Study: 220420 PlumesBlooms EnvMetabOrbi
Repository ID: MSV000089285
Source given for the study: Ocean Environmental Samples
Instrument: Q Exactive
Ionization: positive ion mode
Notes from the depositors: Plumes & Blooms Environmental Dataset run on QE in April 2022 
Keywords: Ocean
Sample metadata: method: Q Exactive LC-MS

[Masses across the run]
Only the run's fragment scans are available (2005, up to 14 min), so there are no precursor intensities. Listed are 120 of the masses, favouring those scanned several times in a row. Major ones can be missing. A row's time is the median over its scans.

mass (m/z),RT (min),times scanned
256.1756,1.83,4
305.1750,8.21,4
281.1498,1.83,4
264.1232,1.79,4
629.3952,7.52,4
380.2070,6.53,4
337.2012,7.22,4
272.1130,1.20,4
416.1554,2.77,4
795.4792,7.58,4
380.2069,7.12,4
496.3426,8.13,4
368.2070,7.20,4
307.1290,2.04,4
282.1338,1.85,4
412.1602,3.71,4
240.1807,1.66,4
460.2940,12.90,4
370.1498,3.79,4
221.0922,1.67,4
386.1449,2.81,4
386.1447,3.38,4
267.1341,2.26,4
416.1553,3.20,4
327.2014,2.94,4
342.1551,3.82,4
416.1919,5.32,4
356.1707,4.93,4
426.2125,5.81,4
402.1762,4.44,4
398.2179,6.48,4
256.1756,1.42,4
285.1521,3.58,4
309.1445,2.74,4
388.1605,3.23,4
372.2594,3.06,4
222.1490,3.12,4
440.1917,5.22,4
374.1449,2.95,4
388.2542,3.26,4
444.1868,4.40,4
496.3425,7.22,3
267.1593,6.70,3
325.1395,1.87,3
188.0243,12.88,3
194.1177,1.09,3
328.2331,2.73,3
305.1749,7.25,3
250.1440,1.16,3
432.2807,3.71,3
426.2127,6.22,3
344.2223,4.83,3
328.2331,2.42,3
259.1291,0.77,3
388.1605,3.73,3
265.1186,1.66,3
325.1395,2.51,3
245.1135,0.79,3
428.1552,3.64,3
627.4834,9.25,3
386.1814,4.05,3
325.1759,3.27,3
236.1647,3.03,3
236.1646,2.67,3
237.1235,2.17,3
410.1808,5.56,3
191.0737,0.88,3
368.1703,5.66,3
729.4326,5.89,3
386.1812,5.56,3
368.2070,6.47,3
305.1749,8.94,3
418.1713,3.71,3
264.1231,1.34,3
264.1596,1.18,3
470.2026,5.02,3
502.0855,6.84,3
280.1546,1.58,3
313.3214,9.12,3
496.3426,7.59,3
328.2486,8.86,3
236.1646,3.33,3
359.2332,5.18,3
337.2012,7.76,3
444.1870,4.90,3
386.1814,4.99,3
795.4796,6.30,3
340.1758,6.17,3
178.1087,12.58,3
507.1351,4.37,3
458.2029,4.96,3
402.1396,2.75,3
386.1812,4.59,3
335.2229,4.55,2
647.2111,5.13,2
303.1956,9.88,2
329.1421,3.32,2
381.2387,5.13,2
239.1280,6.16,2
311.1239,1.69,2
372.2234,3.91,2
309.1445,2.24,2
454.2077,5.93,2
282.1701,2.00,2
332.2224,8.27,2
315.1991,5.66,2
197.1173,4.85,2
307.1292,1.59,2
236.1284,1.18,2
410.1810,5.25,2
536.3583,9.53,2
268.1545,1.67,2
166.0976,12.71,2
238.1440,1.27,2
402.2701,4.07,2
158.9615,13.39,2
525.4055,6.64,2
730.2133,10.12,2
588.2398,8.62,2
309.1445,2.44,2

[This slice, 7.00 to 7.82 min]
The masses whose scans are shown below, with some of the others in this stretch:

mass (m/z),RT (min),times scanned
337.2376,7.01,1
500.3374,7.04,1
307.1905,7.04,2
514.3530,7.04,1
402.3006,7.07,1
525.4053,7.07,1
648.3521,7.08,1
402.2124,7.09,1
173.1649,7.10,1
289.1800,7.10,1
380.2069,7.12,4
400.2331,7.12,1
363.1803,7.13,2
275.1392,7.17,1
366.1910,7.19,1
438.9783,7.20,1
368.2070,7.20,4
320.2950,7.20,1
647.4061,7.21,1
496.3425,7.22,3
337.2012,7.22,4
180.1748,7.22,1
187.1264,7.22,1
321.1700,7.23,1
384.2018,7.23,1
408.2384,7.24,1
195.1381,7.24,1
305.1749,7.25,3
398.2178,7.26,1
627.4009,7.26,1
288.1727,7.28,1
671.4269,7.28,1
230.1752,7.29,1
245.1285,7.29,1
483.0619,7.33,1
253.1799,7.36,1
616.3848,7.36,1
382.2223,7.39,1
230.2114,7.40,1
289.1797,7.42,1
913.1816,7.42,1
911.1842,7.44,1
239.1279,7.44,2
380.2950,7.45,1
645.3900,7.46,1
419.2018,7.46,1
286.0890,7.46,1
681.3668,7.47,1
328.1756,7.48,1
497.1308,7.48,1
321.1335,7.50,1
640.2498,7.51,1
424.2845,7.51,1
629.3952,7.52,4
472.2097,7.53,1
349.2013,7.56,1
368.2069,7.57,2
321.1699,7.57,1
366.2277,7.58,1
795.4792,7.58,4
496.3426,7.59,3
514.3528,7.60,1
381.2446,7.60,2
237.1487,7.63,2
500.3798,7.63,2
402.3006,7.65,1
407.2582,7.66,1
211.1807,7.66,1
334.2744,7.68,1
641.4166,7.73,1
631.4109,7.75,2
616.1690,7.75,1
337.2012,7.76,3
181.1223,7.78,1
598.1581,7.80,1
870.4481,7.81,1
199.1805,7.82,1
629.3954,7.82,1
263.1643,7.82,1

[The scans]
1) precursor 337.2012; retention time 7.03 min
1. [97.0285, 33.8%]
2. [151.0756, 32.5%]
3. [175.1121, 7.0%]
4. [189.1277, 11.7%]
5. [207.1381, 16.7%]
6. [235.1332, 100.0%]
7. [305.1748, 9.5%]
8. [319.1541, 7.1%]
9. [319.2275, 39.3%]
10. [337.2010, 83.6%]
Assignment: Ion formula C19H29O5+; adduct and structure open. (p = 0.98).
Peaks:
  337.2010 precursor
  305.1748 C18H25O4+ loss of CH4O
  235.1332 C14H19O3+
  207.1381 C13H19O2+
  189.1277 C13H17O+
  175.1121 C12H15O+
  151.0756 C9H11O2+
  97.0285 C5H5O2+

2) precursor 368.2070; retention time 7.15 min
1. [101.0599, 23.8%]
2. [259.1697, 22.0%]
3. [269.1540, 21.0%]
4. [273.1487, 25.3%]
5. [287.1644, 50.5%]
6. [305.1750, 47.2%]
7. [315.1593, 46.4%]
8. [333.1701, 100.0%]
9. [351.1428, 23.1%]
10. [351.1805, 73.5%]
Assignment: Likely formula C19H26O6 ([M+NH4]+, ion C19H30NO6+). (p = 0.98).
Peaks:
  351.1805 C19H27O6+ loss of NH3
  333.1701 C19H25O5+ loss of H2O + NH3
  315.1593 C19H23O4+ loss of 2 H2O + NH3
  305.1750 C18H25O4+ loss of CH5NO2
  287.1644 C18H23O3+
  273.1487 C17H21O3+
  269.1540 C18H21O2+
  259.1697 C17H23O2+
  101.0599 C5H9O2+

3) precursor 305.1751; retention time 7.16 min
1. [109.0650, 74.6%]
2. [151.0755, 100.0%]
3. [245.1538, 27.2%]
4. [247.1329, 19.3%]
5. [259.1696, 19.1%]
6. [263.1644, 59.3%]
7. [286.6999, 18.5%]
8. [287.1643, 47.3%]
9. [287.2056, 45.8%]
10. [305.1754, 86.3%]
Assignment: Ion formula C18H25O4+; adduct and structure open. (p = 1.00).
Peaks:
  305.1754 precursor
  287.1643 C18H23O3+ loss of H2O
  263.1644 C16H23O3+ loss of C2H2O
  259.1696 C17H23O2+ loss of CH2O2
  247.1329 C15H19O3+ loss of C3H6O
  245.1538 C16H21O2+ loss of C2H4O2
  151.0755 C9H11O2+
  109.0650 C7H9O+

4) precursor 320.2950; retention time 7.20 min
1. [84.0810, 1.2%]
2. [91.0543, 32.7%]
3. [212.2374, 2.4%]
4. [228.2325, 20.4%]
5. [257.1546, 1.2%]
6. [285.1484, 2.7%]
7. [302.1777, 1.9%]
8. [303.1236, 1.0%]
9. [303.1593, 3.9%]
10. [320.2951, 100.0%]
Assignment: Ion formula C21H38NO+; adduct and structure open. (p = 1.00).
Structure candidates for C21H38NO [M]+, most likely first:
  benzyl-(2-hydroxydodecyl)-dimethylazanium, CCCCCCCCCCC(O)C[N+](C)(C)Cc1ccccc1: 0.18
  benzyl-(12-hydroxydodecyl)-dimethylazanium, C[N+](C)(CCCCCCCCCCCCO)Cc1ccccc1: 0.12
  benzyl-(11-hydroxydodecyl)-dimethylazanium, CC(O)CCCCCCCCCC[N+](C)(C)Cc1ccccc1: 0.05
  not listed: 0.65
Peaks:
  320.2951 precursor
  228.2325 C14H30NO+ loss of C7H8
  212.2374 C14H30N+
  91.0543 C7H7+

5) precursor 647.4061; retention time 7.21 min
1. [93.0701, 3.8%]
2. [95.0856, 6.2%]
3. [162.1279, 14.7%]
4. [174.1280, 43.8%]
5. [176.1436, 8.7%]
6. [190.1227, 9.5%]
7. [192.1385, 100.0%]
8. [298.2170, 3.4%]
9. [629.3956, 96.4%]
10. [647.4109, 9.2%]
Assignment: Mass differences fit H2O to 629.3956. Ranked ion formulas (unconfirmed): C39H55N2O6+ 0.87. The first would be C39H54N2O6 as [M+H]+. If C39H55N2O6+: assigned ions: 629.3956 C39H53N2O5+, 192.1385 C12H18NO+, 190.1227 C12H16NO+, 176.1436 C12H18N+, 174.1280 C12H16N+, 162.1279 C11H16N+, 95.0856 C7H11+.

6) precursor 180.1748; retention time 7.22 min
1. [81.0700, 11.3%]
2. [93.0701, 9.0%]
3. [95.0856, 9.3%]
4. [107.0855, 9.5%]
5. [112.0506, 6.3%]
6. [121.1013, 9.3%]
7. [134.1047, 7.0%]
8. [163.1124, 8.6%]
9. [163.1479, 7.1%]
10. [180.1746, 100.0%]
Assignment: Ion formula C12H22N+; adduct and structure open. (p = 1.00).
Peaks:
  180.1746 precursor
  163.1479 C12H19+ loss of NH3
  121.1013 C9H13+ loss of C3H9N
  107.0855 C8H11+ loss of C4H11N
  95.0856 C7H11+ loss of C5H11N
  93.0701 C7H9+ loss of C5H13N
  81.0700 C6H9+ loss of C6H13N

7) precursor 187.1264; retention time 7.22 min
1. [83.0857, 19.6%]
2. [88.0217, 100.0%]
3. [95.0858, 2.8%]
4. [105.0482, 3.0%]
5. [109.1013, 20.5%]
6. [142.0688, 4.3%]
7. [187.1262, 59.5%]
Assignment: Likely formula C9H18N2S ([M+H]+, ion C9H19N2S+). (p = 0.78).
Structure candidates for C9H18N2S [M+H]+, most likely first:
  3-cyclohexyl-1,1-dimethylthiourea, CN(C)C(=S)NC1CCCCC1: 0.38
  not listed: 0.62
Peaks:
  187.1262 precursor
  142.0688 C7H12NS+ loss of C2H7N
  109.1013 C8H13+ loss of CH6N2S
  88.0217 C3H6NS+ loss of C6H13N
  83.0857 C6H11+

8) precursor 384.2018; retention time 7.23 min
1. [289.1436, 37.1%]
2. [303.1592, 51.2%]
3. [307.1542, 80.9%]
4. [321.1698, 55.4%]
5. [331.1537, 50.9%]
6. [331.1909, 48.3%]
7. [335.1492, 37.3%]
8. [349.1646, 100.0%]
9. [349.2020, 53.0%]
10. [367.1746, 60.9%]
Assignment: Likely formula C19H26O7 ([M+NH4]+, ion C19H30NO7+). A better scan would help confirm this. (p = 0.92).
Peaks:
  367.1746 C19H27O7+ loss of NH3
  349.1646 C19H25O6+ loss of H2O + NH3
  335.1492 C18H23O6+
  331.1537 C19H23O5+ loss of 2 H2O + NH3
  321.1698 C18H25O5+ loss of CH5NO2
  307.1542 C17H23O5+ loss of C2H7NO2
  303.1592 C18H23O4+
  289.1436 C17H21O4+

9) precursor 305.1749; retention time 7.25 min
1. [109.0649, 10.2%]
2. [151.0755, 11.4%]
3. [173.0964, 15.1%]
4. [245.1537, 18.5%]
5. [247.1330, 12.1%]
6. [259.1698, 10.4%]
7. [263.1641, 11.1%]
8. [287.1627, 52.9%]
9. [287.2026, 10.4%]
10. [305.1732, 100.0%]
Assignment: Ion formula C18H25O4+; adduct and structure open. (p = 1.00).
Peaks:
  305.1732 precursor
  263.1641 C16H23O3+ loss of C2H2O
  259.1698 C17H23O2+ loss of CH2O2
  247.1330 C15H19O3+ loss of C3H6O
  245.1537 C16H21O2+ loss of C2H4O2
  173.0964 C12H13O+
  151.0755 C9H11O2+
  109.0649 C7H9O+

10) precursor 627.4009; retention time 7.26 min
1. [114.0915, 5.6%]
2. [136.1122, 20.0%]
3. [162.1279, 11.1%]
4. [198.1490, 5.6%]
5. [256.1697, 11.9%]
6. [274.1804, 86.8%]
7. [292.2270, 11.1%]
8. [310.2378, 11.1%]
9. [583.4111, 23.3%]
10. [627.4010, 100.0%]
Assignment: Likely formula C36H54N2O7 ([M+H]+, ion C36H55N2O7+). (p = 0.87).
Peaks:
  627.4010 precursor
  583.4111 C35H55N2O5+ loss of CO2
  310.2378 C18H32NO3+
  292.2270 C18H30NO2+
  274.1804 C17H24NO2+
  256.1697 C17H22NO+
  198.1490 C11H20NO2+
  162.1279 C11H16N+
  136.1122 C9H14N+
  114.0915 C6H12NO+

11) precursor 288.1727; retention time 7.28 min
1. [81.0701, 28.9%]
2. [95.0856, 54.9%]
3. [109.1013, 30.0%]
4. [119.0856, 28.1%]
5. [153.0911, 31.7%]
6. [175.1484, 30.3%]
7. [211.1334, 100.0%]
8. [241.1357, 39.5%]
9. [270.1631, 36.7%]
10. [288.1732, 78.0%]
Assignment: C14H27NO3P+ fits the precursor's mass; [M+H]+ of C14H26NO3P. Structure not assigned.
Peaks:
  288.1732 precursor
  175.1484 C13H19+
  119.0856 C9H11+
  109.1013 C8H13+
  95.0856 C7H11+
  81.0701 C6H9+

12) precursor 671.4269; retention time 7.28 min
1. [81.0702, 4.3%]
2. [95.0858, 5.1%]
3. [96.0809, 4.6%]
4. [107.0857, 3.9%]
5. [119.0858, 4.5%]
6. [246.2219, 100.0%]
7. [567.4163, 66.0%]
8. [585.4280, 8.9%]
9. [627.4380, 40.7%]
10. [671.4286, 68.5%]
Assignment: Mass differences fit CO2 to 627.4380. Low-mass fragments fit 95.0858 C7H11+. Ranked ion formulas (unconfirmed): C38H59N2O8+ 0.41.

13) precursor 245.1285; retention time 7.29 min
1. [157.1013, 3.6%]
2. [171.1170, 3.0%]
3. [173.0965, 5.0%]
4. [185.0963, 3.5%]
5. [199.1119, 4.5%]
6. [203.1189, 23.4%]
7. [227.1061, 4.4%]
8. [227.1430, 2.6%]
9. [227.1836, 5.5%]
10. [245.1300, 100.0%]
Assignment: Tentative composition C14H17N2O2+. (p = 0.75).
Peaks:
  245.1300 precursor
  203.1189 C12H15N2O+ loss of C2H2O
  185.0963 C13H13O+ loss of CH4N2O
  173.0965 C12H13O+ loss of C2H4N2O
  171.1170 C13H15+ loss of CH2N2O2
  157.1013 C12H13+ loss of C2H4N2O2

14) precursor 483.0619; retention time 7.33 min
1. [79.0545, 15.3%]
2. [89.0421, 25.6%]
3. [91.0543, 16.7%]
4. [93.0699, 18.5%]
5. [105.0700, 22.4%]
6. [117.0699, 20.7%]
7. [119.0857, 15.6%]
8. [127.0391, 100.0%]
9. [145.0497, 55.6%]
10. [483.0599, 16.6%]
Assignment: Precursor ion composition C16H19O17+; no structure assigned.
Peaks:
  483.0599 precursor
  145.0497 C6H9O4+
  127.0391 C6H7O3+
  119.0857 C9H11+
  117.0699 C9H9+
  105.0700 C8H9+
  93.0699 C7H9+
  91.0543 C7H7+
  79.0545 C6H7+

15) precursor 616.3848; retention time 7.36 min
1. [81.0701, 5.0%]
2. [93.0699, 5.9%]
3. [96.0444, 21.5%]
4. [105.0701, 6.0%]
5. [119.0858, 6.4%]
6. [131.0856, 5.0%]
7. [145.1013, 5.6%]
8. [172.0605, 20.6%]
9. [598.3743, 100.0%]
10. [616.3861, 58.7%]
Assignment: Ion formula C35H54NO8+; adduct and structure open. (p = 0.98).
Peaks:
  616.3861 precursor
  598.3743 C35H52NO7+ loss of H2O
  172.0605 C7H10NO4+
  145.1013 C11H13+
  131.0856 C10H11+
  119.0858 C9H11+
  105.0701 C8H9+
  96.0444 C5H6NO+
  93.0699 C7H9+
  81.0701 C6H9+

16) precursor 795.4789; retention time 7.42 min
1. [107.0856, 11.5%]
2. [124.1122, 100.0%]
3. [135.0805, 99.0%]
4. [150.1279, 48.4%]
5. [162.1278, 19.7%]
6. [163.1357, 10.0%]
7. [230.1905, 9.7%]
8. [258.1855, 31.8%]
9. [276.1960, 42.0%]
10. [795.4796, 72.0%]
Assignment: Low-mass fragments fit 162.1278 C11H16N+, 150.1279 C10H16N+, 135.0805 C9H11O+, 124.1122 C8H14N+, 107.0856 C8H11+.

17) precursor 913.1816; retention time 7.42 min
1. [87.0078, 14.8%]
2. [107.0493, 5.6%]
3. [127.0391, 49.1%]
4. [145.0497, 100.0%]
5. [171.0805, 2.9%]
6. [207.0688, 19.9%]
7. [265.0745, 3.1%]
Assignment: Low-mass fragments fit 145.0497 C6H9O4+, 127.0391 C6H7O3+, 107.0493 C7H7O+, 87.0078 C3H3O3+.

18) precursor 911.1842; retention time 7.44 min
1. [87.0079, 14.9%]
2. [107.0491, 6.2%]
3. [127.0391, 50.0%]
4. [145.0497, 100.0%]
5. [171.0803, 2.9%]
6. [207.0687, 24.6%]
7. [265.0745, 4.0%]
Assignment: Low-mass fragments fit 145.0497 C6H9O4+, 127.0391 C6H7O3+, 107.0491 C7H7O+, 87.0079 C3H3O3+.

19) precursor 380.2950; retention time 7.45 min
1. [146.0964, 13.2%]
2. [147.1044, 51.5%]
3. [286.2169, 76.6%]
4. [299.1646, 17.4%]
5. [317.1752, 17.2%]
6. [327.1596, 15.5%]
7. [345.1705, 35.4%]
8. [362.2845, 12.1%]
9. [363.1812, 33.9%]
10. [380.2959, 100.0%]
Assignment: Mass differences fit H2O to 362.2845. Low-mass fragments fit 146.0964 C10H12N+.

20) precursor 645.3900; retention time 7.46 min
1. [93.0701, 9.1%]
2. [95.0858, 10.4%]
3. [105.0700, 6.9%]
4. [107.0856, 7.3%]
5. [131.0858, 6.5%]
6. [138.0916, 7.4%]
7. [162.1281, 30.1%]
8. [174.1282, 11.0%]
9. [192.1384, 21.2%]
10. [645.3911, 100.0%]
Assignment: Ranked ion formulas (unconfirmed): C39H53N2O6+ 0.67. The first would be C39H52N2O6 as [M+H]+. If C39H53N2O6+: peaks explained: 192.1384 C12H18NO+, 174.1282 C12H16N+, 162.1281 C11H16N+, 138.0916 C8H12NO+, 131.0858 C10H11+, 107.0856 C8H11+, 105.0700 C8H9+, 95.0858 C7H11+, 93.0701 C7H9+.

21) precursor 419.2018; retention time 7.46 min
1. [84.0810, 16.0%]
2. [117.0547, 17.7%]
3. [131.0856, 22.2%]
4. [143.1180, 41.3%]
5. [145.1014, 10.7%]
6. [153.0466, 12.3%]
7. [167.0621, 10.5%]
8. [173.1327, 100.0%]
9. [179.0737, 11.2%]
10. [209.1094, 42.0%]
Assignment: Low-mass fragments fit 173.1327 C13H17+, 145.1014 C11H13+, 143.1180 C7H15N2O+, 131.0856 C10H11+, 117.0547 C5H9O3+, 84.0810 C5H10N+.

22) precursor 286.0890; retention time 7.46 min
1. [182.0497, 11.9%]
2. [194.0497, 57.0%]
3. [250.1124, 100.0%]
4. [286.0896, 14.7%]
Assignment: Likely formula C11H16ClN5S ([M+H]+, ion C11H17ClN5S+). (p = 0.74).
Peaks:
  286.0896 precursor
  250.1124 C11H16N5S+ loss of HCl
  194.0497 C7H8N5S+ loss of C4H9Cl
  182.0497 C6H8N5S+

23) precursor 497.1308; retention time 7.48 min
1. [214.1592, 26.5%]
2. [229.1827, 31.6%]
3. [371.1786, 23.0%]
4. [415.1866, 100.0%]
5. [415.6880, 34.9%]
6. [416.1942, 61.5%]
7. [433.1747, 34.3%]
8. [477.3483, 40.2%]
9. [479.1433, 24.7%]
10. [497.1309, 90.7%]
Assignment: Unassigned.

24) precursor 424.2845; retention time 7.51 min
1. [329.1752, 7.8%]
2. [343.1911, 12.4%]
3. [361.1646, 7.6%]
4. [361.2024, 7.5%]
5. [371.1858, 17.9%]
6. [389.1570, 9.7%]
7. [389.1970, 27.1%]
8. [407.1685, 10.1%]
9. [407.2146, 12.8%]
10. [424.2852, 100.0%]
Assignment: Unassigned.

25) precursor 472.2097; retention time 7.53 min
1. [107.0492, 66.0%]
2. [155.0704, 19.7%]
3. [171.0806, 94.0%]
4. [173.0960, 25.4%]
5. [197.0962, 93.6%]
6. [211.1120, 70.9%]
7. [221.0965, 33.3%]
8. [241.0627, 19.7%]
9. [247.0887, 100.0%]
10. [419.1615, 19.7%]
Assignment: Tentative composition C23H35ClNO7+. (p = 0.65).
Peaks:
  419.1615 C23H28ClO5+ loss of 2 H2O + NH3
  247.0887 C15H16ClO+
  241.0627 C12H14ClO3+
  221.0965 C16H13O+
  211.1120 C15H15O+
  197.0962 C14H13O+
  173.0960 C12H13O+
  171.0806 C12H11O+
  155.0704 C8H11O3+
  107.0492 C7H7O+

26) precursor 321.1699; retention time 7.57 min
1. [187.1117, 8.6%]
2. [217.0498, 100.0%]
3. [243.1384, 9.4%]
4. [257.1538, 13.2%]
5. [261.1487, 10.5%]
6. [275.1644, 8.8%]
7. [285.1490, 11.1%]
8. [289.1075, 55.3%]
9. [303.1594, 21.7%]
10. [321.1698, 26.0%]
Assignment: Likely formula C18H24O5 ([M+H]+, ion C18H25O5+). Some main peaks are unassigned, so the spectrum may be mixed.

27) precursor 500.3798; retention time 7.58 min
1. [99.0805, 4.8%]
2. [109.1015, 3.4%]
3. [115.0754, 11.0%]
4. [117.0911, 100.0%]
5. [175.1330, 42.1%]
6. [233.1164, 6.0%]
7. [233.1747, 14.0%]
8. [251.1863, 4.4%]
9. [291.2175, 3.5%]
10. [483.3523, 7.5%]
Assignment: Likely PPG (8), CC(O)COC(C)COC(C)COC(C)COC(C)COC(C)COC(C)COC(C)CO (C24H50O9, [M+NH4]+). (p = 0.74). Class: Organooxygen compounds.
Structure candidates for C24H50O9 [M+NH4]+, most likely first:
  PPG (8), CC(O)COC(C)COC(C)COC(C)COC(C)COC(C)COC(C)COC(C)CO: 0.74
  OCCCOCCCOCCCOCCCOCCCOCCCOCCCOCCCO: 0.05
  CC(O)COC(C)COC(C)COC(C)COCC(C)OCC(C)OCC(C)OCC(C)O: 0.04
  not listed: 0.17
Peaks:
  483.3523 C24H51O9+ loss of NH3
  251.1863 C12H27O5+
  233.1747 C12H25O4+
  175.1330 C9H19O3+
  117.0911 C6H13O2+
  115.0754 C6H11O2+
  99.0805 C6H11O+

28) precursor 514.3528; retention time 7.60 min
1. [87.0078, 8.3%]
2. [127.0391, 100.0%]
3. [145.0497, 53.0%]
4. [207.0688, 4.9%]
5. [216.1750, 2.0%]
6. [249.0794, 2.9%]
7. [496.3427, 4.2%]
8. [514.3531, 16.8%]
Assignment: Ion formula C31H48NO5+; adduct and structure open. A better scan would help confirm this. (p = 0.96).
Peaks:
  514.3531 precursor
  496.3427 C31H46NO4+ loss of H2O
  145.0497 C6H9O4+
  127.0391 C6H7O3+
  87.0078 C3H3O3+

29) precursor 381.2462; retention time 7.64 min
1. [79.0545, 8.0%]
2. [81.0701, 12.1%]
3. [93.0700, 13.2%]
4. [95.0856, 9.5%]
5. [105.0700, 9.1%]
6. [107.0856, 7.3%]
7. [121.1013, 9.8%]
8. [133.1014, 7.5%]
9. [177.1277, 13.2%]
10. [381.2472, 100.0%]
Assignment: Ranked ion formulas (unconfirmed): C22H37O3S+ 0.53. If C22H37O3S+: assigned ions: 177.1277 C12H17O+, 133.1014 C10H13+, 121.1013 C9H13+, 107.0856 C8H11+, 105.0700 C8H9+, 95.0856 C7H11+, 93.0700 C7H9+, 81.0701 C6H9+, 79.0545 C6H7+.

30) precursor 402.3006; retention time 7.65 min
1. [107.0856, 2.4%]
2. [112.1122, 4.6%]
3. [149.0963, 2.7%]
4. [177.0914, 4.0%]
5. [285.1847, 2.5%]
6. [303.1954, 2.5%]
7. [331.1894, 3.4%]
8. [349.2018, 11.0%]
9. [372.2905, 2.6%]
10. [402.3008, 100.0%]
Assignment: Tentative composition C25H40NO3+. (p = 0.62).
Peaks:
  402.3008 precursor
  372.2905 C24H38NO2+ loss of CH2O
  303.1954 C19H27O3+ loss of C6H13N
  285.1847 C19H25O2+
  177.0914 C11H13O2+
  149.0963 C10H13O+
  112.1122 C7H14N+
  107.0856 C8H11+

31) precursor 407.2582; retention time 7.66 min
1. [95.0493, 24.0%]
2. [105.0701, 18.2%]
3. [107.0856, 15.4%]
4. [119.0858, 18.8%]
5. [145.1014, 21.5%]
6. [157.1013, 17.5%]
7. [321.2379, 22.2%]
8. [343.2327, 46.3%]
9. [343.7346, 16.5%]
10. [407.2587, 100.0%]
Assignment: Tentative composition C27H35O3+. (p = 0.84).
Peaks:
  407.2587 precursor
  157.1013 C12H13+
  145.1014 C11H13+
  119.0858 C9H11+
  107.0856 C8H11+
  105.0701 C8H9+
  95.0493 C6H7O+

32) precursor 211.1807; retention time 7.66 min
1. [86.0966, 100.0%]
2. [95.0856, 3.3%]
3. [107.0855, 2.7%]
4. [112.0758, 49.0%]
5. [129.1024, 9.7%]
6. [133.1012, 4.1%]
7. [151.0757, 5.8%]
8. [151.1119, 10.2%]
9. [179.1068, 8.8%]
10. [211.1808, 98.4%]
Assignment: [M+H]+ of C12H22N2O; a weak lead is N-cyclohexylpiperidine-1-carboxamide, O=C(NC1CCCCC1)N1CCCCC1 or something close to it. (p = 0.51).
Structure candidates for C12H22N2O [M+H]+, most likely first:
  N-cyclohexylpiperidine-1-carboxamide, O=C(NC1CCCCC1)N1CCCCC1: 0.27
  not listed: 0.73
Peaks:
  211.1808 precursor
  151.1119 C10H15O+ loss of C2H8N2
  133.1012 C10H13+
  129.1024 C6H13N2O+ loss of C6H10
  112.0758 C6H10NO+ loss of C6H13N
  86.0966 C5H12N+

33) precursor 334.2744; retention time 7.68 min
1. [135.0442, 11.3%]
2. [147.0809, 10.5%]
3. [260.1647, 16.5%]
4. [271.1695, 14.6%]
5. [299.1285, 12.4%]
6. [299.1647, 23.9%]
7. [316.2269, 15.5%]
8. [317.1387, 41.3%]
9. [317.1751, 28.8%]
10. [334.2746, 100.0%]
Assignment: Tentative composition C21H36NO2+. Some main peaks are unassigned, so the spectrum may be mixed.

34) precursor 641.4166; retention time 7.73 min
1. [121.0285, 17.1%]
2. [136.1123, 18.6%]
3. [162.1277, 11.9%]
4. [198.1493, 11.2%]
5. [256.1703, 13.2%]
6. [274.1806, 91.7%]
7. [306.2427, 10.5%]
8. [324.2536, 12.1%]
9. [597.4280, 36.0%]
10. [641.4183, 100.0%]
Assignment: Tentative composition C37H57N2O7+. (p = 0.88).
Peaks:
  641.4183 precursor
  597.4280 C36H57N2O5+ loss of CO2
  324.2536 C19H34NO3+
  306.2427 C19H32NO2+
  274.1806 C17H24NO2+
  256.1703 C17H22NO+
  198.1493 C11H20NO2+
  162.1277 C11H16N+
  136.1123 C9H14N+
  121.0285 C7H5O2+

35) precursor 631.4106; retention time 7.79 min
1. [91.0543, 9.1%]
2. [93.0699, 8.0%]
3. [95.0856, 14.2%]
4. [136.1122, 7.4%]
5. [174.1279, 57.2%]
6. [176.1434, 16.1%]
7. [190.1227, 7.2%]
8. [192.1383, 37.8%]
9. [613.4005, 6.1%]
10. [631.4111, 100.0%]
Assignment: Mass differences fit H2O to 613.4005. Ranked ion formulas (unconfirmed): C39H55N2O5+ 0.79. The first would be C39H54N2O5 as [M+H]+. If C39H55N2O5+: fragments: 613.4005 C39H53N2O4+, 192.1383 C12H18NO+, 190.1227 C12H16NO+, 176.1434 C12H18N+, 174.1279 C12H16N+, 136.1122 C9H14N+, 95.0856 C7H11+, 93.0699 C7H9+, 91.0543 C7H7+.

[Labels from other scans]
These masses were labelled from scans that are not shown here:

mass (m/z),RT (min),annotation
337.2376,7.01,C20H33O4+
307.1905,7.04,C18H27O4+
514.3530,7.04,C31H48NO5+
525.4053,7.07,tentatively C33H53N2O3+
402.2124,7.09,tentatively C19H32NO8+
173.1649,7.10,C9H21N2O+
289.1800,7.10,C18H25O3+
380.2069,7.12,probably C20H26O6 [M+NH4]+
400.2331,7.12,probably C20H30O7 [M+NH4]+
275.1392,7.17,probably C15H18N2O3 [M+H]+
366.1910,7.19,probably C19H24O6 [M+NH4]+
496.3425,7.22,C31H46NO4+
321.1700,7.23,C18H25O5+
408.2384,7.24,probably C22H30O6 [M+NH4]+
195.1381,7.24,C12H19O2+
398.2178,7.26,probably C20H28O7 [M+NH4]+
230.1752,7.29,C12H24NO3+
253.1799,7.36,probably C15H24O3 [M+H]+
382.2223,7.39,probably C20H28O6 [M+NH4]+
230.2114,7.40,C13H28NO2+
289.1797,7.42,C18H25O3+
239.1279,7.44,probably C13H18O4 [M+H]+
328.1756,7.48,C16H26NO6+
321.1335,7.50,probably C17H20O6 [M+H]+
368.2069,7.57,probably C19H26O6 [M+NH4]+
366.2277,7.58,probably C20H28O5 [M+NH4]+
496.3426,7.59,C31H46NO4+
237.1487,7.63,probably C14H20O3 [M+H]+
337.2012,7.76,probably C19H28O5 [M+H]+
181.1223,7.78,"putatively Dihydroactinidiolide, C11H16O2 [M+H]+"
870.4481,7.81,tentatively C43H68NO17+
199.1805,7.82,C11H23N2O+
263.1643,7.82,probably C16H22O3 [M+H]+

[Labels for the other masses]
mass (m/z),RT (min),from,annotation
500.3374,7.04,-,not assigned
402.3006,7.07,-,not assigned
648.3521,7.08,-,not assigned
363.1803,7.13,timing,probably [M+H]+ of the molecule that gives 380.2069 (C20H26O6)
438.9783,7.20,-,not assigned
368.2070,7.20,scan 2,probably C19H26O6 [M+NH4]+
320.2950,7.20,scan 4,C21H38NO+
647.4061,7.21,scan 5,not assigned
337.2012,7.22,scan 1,C19H29O5+
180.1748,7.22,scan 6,C12H22N+
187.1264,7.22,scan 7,probably C9H18N2S [M+H]+
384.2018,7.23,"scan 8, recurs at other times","probably C19H26O7 [M+NH4]+ (perhaps background, or a peak's tail)"
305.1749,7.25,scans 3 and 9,C18H25O4+
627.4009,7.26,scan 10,probably C36H54N2O7 [M+H]+
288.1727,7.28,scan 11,probably C14H26NO3P [M+H]+
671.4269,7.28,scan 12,not assigned
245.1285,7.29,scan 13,tentatively C14H17N2O2+
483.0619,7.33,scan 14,C16H19O17+
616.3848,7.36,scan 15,C35H54NO8+
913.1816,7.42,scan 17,not assigned
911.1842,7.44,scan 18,not assigned
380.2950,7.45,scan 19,not assigned
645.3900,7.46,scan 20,not assigned
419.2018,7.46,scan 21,not assigned
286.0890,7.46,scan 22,probably C11H16ClN5S [M+H]+
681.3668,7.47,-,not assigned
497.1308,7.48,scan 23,not assigned
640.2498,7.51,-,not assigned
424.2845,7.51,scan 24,not assigned
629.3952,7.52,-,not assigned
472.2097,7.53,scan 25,tentatively C23H35ClNO7+
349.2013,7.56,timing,probably [M+H]+ of the molecule that gives 366.2277 (C20H28O5)
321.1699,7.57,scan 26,probably C18H24O5 [M+H]+ (the spectrum may be mixed)
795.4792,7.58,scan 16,not assigned
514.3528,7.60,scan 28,probably C31H48NO5+
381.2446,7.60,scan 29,not assigned
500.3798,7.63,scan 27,"likely PPG (8), C24H50O9 [M+NH4]+, usually a lab contaminant"
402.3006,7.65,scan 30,tentatively C25H40NO3+
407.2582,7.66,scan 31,tentatively C27H35O3+
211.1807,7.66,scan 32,"tentatively N-cyclohexylpiperidine-1-carboxamide or an isomer, C12H22N2O [M+H]+, usually a lab contaminant"
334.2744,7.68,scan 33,tentatively C21H36NO2+ (the spectrum may be mixed)
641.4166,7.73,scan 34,tentatively C37H57N2O7+
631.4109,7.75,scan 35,not assigned
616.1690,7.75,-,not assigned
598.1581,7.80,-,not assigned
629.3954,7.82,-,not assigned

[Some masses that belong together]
- At 7.12 min, 2 masses probably come from one molecule, C20H26O6: 380.2069 [M+NH4]+ and 363.1803 [M+H]+.
- At 7.58 min, 2 masses probably come from one molecule, C20H28O5: 366.2277 [M+NH4]+ and 349.2013 [M+H]+.